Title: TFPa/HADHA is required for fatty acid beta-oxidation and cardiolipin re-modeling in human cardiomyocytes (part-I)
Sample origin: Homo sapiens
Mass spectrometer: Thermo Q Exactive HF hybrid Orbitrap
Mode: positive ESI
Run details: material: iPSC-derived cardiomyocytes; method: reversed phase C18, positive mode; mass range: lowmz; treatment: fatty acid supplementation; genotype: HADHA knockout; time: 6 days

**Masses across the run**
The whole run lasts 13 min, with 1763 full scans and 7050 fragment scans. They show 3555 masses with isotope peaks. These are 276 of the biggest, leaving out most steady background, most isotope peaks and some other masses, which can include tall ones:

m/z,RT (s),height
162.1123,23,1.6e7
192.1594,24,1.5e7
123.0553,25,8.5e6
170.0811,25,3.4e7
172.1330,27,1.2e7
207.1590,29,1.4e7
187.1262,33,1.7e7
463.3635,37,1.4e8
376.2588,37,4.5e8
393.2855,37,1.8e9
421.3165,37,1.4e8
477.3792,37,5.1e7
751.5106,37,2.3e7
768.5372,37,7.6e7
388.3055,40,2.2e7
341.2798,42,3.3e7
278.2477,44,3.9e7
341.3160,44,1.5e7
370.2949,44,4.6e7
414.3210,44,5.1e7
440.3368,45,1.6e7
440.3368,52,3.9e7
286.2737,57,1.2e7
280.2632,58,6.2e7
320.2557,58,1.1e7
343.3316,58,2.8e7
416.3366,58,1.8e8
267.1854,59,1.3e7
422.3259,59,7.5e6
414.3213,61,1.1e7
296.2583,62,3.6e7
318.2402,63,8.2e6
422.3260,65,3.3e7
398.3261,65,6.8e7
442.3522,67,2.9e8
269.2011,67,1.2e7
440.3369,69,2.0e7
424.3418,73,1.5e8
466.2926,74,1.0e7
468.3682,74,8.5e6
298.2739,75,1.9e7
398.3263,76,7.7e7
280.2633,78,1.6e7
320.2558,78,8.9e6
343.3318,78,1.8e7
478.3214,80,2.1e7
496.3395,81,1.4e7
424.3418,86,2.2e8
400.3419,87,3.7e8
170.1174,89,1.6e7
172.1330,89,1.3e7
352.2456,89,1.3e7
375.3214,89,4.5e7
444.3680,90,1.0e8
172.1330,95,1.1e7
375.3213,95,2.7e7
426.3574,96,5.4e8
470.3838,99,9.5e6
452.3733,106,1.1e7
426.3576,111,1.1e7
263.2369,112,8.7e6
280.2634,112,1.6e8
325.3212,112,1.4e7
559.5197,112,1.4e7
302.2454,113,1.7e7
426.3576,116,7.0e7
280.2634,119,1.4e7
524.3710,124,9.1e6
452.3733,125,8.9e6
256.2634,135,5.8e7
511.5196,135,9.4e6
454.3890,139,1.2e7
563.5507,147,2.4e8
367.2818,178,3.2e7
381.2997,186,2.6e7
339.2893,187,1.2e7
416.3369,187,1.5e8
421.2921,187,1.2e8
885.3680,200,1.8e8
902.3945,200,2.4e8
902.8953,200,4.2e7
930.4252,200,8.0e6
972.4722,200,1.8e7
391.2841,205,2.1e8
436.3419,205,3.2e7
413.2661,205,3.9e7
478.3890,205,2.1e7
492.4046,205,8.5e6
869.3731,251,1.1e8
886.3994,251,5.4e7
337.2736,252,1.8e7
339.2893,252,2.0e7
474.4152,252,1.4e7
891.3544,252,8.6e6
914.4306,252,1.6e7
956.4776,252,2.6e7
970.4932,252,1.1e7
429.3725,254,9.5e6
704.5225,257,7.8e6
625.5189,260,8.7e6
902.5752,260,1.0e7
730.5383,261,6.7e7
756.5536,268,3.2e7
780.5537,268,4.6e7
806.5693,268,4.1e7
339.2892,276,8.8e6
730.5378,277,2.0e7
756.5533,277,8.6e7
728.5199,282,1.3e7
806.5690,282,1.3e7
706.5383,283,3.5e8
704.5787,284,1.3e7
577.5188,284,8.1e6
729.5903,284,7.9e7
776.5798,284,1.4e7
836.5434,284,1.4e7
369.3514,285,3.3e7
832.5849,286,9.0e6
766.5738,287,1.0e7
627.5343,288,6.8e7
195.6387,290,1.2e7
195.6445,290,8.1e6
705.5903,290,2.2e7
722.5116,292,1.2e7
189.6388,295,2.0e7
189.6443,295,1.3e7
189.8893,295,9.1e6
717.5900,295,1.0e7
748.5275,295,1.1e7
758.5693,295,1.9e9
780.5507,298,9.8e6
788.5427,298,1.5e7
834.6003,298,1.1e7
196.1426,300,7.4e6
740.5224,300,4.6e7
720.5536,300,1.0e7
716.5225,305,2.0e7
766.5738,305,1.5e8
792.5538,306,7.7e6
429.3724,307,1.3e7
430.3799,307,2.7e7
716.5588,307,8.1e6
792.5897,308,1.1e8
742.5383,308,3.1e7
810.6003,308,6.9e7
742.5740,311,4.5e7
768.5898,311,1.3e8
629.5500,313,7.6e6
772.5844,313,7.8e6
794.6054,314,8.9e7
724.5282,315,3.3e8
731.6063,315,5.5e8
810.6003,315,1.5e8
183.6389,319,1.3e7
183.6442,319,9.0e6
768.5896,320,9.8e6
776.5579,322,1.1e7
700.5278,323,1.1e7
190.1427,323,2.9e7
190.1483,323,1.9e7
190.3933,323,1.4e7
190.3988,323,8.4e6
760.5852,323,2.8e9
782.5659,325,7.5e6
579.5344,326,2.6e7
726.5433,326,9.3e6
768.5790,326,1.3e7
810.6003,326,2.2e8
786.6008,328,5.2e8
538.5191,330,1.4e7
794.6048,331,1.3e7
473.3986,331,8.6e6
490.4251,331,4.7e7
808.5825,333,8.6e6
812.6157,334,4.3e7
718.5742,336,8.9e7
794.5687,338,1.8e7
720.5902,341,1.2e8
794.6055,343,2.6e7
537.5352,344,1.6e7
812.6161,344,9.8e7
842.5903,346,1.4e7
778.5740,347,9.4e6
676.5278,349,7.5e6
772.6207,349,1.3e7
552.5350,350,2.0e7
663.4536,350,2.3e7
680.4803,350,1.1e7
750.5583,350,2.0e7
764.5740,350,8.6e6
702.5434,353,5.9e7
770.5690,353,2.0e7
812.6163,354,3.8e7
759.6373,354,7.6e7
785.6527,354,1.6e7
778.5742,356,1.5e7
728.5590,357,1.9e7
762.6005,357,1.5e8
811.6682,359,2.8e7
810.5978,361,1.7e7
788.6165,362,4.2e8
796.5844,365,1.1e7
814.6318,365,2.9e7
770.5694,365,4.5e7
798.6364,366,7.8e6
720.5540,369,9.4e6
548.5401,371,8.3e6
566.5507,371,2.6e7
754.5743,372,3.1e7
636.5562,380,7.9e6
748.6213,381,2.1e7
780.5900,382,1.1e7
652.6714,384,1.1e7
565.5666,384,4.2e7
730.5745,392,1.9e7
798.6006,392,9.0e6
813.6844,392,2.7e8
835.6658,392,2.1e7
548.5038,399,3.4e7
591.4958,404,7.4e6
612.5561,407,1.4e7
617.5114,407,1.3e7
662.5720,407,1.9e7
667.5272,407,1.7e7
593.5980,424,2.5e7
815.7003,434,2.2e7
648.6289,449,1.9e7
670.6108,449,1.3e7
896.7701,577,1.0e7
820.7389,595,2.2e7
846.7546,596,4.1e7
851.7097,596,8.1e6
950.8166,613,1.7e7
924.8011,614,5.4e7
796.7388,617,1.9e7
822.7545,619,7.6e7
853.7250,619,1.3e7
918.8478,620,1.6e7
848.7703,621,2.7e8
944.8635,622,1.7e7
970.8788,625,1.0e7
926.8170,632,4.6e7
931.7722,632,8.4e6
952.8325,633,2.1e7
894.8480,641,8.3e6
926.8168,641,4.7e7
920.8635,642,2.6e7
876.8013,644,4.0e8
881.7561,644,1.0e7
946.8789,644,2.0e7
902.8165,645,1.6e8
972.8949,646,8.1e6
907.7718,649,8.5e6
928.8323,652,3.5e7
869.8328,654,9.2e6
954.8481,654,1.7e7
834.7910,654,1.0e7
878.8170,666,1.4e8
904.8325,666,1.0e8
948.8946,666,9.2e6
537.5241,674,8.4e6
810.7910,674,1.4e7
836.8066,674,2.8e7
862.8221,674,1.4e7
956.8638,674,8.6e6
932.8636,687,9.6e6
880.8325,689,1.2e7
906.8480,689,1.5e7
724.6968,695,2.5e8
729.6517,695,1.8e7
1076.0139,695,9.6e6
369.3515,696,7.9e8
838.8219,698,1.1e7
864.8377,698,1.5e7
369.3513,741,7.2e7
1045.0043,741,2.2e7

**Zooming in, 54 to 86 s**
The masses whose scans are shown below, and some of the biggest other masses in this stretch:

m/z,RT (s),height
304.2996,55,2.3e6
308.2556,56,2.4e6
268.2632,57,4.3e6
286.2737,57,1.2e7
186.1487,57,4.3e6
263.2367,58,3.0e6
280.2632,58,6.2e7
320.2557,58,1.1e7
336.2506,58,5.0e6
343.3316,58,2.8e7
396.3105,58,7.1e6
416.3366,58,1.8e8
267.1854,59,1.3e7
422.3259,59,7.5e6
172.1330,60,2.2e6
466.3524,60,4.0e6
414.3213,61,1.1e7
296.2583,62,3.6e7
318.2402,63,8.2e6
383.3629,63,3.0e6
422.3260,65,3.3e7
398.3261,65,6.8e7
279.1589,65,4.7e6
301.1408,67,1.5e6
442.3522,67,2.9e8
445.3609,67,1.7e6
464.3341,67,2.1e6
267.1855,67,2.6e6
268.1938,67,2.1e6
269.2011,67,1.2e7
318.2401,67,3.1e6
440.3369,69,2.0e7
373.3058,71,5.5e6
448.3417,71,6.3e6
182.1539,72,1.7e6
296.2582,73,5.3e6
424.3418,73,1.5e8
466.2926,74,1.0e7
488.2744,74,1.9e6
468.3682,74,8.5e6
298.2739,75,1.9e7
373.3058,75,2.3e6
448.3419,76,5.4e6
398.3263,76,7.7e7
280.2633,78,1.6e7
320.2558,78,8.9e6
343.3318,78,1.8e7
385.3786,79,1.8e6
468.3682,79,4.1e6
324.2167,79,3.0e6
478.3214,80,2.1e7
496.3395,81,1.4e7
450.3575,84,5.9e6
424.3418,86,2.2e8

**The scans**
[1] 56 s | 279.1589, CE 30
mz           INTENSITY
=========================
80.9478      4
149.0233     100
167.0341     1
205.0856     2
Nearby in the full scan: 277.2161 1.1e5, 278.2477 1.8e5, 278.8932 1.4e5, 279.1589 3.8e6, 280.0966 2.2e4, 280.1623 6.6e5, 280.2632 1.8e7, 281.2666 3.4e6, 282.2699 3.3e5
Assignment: C16H23O4+; most likely C16H22O4 as [M+H]+. No structure assigned.
Chance of each structure for C16H22O4 [M+H]+:
0.38 Dibutyl phthalate, CCCCOC(=O)c1ccccc1C(=O)OCCCC
0.62 not listed

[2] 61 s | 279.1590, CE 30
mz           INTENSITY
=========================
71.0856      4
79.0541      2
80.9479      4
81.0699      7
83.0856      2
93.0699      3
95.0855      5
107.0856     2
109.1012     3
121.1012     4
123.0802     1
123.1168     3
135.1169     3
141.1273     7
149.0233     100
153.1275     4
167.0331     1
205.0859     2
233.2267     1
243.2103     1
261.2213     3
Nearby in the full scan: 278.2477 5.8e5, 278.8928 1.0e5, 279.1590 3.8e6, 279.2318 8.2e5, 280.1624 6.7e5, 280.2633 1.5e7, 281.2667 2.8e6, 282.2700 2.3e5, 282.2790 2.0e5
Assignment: C16H23O4+; most likely C16H22O4 as [M+H]+. No structure assigned. Likely class: Benzene and substituted derivatives.
Chance of each structure for C16H22O4 [M+H]+:
0.27 Dibutyl phthalate, CCCCOC(=O)c1ccccc1C(=O)OCCCC
0.07 Diisobutyl phthalate, CC(C)COC(=O)c1ccccc1C(=O)OCC(C)C
0.66 not listed

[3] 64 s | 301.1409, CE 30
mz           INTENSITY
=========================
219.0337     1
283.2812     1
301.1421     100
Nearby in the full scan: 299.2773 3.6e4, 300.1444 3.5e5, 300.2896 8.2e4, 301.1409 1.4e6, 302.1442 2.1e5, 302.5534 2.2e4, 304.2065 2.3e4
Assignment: Composition C16H22NaO4+; not identified further. Another ion of the same compound would help confirm this.

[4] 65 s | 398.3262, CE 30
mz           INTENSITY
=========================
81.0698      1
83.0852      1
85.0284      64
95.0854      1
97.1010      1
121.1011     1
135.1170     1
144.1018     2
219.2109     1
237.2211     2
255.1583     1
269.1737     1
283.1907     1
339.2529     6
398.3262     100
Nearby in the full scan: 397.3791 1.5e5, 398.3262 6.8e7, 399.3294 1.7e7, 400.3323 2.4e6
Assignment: Assigned ions: 339.2529 C20H35O4+, 85.0284 C4H5O2+. C23H44NO4+; most likely C23H44NO4 as [M]+. No structure assigned.

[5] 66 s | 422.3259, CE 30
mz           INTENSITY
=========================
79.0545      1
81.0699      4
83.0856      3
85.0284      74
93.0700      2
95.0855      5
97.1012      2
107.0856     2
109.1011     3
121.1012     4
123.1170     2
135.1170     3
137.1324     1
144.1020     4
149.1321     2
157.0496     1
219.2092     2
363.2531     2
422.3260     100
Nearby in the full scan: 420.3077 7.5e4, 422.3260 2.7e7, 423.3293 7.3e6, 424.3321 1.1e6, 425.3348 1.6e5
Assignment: Fragment formulas: 95.0855 C7H11+, 85.0284 C4H5O2+. Composition C25H44NO4+; not identified further.

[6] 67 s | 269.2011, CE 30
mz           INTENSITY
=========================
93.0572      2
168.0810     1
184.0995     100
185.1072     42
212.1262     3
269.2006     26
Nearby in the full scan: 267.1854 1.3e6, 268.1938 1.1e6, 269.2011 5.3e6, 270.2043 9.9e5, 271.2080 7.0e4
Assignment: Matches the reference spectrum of 6PPD. Formula C18H24N2, ion [M+H]+, structure CC(C)CC(C)Nc1ccc(Nc2ccccc2)cc1.

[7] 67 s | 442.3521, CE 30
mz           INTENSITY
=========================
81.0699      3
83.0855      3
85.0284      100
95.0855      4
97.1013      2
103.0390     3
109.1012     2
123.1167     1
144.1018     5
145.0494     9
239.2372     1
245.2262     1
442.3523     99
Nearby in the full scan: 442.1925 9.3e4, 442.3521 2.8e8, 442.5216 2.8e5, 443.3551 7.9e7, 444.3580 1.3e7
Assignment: Fragments: 145.0494 C6H9O4+, 144.1018 C7H14NO2+, 85.0284 C4H5O2+. acylcarnitine; CAR 18:1;O; C25H47NO5; [M+H]+.

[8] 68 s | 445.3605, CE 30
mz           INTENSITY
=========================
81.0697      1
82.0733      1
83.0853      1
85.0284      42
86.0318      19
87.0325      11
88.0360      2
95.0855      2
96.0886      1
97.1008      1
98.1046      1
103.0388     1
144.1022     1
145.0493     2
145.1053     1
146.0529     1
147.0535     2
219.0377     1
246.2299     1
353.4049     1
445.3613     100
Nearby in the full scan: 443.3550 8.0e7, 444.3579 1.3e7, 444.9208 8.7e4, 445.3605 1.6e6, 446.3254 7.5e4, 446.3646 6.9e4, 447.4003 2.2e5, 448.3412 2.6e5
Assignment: Fragments with one fitting formula: 145.0493 C6H9O4+, 95.0855 C7H11+, 85.0284 C4H5O2+.

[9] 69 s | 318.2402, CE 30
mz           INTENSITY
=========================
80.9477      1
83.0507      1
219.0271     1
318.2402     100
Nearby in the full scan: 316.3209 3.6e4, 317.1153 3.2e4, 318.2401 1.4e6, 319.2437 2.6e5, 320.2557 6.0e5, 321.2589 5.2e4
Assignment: Composition C18H33NNaO2+; not identified further. Another ion of the same compound would help confirm this.

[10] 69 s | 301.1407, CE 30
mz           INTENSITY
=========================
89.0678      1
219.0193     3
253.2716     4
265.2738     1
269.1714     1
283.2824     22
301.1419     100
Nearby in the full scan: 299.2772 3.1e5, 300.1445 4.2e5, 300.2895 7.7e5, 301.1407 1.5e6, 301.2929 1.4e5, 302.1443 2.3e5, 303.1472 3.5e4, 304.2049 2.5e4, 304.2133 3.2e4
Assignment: Composition C16H22NaO4+; not identified further. Another ion of the same compound would help confirm this.

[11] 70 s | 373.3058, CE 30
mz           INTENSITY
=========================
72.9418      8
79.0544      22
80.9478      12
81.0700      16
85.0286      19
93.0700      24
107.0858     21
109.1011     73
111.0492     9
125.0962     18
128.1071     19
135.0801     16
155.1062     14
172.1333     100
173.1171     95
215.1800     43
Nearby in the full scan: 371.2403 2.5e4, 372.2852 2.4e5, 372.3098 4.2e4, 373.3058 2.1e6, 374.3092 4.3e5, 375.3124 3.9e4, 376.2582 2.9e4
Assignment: Fragment formulas: 173.1171 C9H17O3+, 172.1333 C9H18NO2+, 109.1011 C8H13+, 107.0858 C8H11+, 93.0700 C7H9+, 79.0544 C6H7+. The ion is best explained as C20H41N2O4+.

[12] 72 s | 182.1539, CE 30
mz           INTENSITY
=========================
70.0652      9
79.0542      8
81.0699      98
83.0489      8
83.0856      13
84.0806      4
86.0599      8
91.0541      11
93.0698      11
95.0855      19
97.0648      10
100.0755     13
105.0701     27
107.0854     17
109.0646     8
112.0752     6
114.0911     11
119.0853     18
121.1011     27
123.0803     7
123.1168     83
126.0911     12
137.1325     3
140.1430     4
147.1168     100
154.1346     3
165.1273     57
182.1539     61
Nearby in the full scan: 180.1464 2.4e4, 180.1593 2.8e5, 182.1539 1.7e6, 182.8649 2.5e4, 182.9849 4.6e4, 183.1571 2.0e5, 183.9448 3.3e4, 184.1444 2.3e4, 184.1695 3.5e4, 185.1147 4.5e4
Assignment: Composition C11H20NO+; not identified further.

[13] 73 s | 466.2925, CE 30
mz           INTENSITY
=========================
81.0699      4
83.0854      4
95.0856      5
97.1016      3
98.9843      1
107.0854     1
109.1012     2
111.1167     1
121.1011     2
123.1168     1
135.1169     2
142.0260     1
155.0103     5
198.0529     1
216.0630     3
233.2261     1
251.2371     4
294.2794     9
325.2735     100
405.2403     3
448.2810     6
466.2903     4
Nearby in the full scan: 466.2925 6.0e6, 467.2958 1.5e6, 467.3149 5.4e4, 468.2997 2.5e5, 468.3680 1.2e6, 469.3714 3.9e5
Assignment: Lipid: LPE 17:1 (C22H44NO7P, [M+H]+). The chain is known only by its carbons and double bonds.

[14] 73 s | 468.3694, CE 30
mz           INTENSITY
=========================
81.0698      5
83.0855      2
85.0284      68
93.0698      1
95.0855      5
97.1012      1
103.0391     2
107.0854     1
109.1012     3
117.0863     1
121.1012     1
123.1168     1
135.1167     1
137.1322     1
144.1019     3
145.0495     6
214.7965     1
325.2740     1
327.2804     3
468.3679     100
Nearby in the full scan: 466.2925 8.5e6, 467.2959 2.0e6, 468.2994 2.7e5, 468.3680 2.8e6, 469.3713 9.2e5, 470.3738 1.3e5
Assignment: Assigned ions: 145.0495 C6H9O4+, 95.0855 C7H11+, 85.0284 C4H5O2+. Lipid: CAR 20:2;O (C27H49NO5, [M+H]+).

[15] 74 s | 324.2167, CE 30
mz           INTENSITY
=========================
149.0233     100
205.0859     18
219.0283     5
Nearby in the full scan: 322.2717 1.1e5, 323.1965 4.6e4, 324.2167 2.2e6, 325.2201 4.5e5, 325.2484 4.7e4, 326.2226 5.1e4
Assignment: Composition C18H30NO4+; not identified further.
Chance of each structure for C18H26O4 [M+NH4]+:
0.10 Dipentyl phthalate, CCCCCOC(=O)c1ccccc1C(=O)OCCCCC
0.90 not listed

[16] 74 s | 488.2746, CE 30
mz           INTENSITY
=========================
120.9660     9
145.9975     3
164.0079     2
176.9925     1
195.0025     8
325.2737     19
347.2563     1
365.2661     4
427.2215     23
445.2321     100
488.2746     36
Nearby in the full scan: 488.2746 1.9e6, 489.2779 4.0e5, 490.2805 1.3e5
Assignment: Comes out with scan 13, and together they fit one molecule, C22H44NO7P, as [M+H]+ there and [M+Na]+ here. The ion is then C22H44NNaO7P+.

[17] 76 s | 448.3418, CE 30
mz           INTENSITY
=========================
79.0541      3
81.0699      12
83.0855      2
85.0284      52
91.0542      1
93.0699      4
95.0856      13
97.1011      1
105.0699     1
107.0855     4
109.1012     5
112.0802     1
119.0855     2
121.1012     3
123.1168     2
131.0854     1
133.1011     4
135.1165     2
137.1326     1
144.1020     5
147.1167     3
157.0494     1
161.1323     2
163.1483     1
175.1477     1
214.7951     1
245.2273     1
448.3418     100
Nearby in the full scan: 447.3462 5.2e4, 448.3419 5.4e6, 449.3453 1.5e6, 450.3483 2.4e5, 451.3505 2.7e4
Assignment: Tentative: CAR 20:4 (C27H45NO4, [M+H]+).

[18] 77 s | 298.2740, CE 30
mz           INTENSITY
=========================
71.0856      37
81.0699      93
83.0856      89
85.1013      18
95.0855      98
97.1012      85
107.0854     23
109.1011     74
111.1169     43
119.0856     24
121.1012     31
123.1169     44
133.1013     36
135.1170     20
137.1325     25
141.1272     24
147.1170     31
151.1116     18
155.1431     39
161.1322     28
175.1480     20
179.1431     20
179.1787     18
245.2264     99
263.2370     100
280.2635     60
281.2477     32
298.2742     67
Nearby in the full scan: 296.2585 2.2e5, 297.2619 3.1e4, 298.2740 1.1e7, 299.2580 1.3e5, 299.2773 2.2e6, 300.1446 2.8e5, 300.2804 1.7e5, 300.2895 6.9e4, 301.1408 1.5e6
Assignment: Composition C18H36NO2+; not identified further. Likely class: Fatty Acyls.

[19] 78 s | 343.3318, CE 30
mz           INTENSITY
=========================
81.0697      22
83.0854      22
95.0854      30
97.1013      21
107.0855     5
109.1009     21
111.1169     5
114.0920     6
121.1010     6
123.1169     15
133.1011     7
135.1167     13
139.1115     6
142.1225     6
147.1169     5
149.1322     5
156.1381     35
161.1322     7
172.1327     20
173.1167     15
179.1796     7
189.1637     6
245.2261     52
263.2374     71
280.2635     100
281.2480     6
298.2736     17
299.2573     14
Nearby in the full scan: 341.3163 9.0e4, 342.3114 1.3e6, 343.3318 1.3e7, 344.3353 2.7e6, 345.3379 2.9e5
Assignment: Tentative composition C20H43N2O2+. This scan alone may not settle the call.

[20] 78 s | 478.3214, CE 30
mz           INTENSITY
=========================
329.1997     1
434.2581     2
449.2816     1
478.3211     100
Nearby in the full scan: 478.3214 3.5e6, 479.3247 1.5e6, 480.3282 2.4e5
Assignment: Composition C33H40N3+; not identified further. Likely class: Benzene and substituted derivatives.
Chance of each structure:
0.18 CCN=C1C=CC(=C(c2ccc(N(CC)CC)cc2)c2ccc(N(CC)CC)cc2)c2ccccc21 as [M+H]+
0.10 cascade blue, CCNc1cc(C(=C2C=CC(=[N+](CC)CC)C=C2)c2ccc(N(CC)CC)cc2)cc2ccccc12 as [M]+
0.72 not listed

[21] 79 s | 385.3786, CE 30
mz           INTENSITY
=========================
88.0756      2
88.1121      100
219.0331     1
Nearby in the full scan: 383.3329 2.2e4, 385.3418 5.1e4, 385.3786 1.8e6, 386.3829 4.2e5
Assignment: Tentative composition C23H49N2O2+.

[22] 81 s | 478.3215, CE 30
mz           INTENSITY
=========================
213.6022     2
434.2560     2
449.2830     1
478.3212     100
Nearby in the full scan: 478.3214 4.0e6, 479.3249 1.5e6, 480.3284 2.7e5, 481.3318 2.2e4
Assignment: Composition C33H40N3+; not identified further. This scan alone may not settle the call.

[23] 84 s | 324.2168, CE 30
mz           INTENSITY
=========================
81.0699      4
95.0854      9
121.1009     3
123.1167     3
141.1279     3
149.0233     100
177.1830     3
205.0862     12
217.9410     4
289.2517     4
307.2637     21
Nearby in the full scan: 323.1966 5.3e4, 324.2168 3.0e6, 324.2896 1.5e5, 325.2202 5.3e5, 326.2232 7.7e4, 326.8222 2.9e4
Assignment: C18H30NO4+; most likely C18H26O4 as [M+NH4]+. No structure assigned.
Chance of each structure for C18H26O4 [M+NH4]+:
0.12 1-O-butyl 2-O-hexyl benzene-1,2-dicarboxylate, CCCCCCOC(=O)c1ccccc1C(=O)OCCCC
0.88 not listed

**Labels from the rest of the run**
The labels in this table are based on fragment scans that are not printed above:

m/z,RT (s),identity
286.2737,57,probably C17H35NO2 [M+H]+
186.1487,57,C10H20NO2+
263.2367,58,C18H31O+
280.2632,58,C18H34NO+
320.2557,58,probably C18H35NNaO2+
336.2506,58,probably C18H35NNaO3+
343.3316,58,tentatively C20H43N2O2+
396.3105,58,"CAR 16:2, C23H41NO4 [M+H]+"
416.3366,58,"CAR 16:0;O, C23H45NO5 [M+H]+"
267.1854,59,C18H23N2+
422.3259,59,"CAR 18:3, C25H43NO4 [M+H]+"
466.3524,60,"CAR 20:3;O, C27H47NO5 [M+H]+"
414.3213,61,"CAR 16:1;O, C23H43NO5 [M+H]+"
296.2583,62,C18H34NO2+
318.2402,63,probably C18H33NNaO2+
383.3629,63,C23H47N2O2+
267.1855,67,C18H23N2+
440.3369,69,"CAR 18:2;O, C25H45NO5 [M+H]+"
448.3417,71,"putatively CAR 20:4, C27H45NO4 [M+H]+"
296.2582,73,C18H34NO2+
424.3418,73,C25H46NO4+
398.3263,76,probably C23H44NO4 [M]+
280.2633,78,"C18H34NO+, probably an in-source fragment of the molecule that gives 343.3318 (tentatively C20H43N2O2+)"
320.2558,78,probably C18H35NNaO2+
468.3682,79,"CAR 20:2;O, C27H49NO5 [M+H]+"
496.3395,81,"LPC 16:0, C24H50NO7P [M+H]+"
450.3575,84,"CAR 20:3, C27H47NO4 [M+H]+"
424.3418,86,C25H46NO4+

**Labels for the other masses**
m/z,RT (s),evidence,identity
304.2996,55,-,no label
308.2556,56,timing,probably [M+Na]+ of the molecule that gives 286.2737 (C17H35NO2)
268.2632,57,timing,probably [M+H-H2O]+ of the molecule that gives 286.2737 (C17H35NO2)
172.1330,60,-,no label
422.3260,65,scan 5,C25H44NO4+
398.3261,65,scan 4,probably C23H44NO4 [M]+
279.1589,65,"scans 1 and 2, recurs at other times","probably C16H22O4 [M+H]+ (perhaps background, or a peak's tail)"
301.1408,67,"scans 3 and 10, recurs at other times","probably C16H22NaO4+ (perhaps background, or a peak's tail)"
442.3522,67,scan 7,"CAR 18:1;O, C25H47NO5 [M+H]+"
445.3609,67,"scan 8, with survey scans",probably an isotope peak of 442.3522
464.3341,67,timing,probably [M+Na]+ of the molecule that gives 442.3522 (CAR 18:1;O)
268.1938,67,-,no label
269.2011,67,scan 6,"putatively 6PPD, C18H24N2 [M+H]+, usually a lab contaminant"
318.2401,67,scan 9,probably C18H33NNaO2+
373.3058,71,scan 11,C20H41N2O4+
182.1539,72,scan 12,C11H20NO+
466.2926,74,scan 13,"LPE 17:1, C22H44NO7P [M+H]+"
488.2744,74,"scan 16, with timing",probably [M+Na]+ of the molecule that gives 466.2926 (LPE 17:1)
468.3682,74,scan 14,"CAR 20:2;O, C27H49NO5 [M+H]+"
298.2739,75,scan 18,C18H36NO2+
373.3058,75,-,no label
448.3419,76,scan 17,"tentatively CAR 20:4 or an isomer, C27H45NO4 [M+H]+"
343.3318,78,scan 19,tentatively C20H43N2O2+
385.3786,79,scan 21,tentatively C23H49N2O2+
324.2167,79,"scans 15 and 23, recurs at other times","probably C18H26O4 [M+NH4]+ (perhaps background, or a peak's tail)"
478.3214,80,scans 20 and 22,C33H40N3+

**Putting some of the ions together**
- At 57 s, 3 masses probably come from one molecule, C17H35NO2: 286.2737 [M+H]+, 308.2556 [M+Na]+ and 268.2632 [M+H-H2O]+.
- At 67 s, 2 masses probably come from one molecule, CAR 18:1;O (C25H47NO5): 442.3522 [M+H]+ and 464.3341 [M+Na]+.
- At 74 s, 2 masses probably come from one molecule, LPE 17:1 (C22H44NO7P): 466.2926 [M+H]+ and 488.2744 [M+Na]+.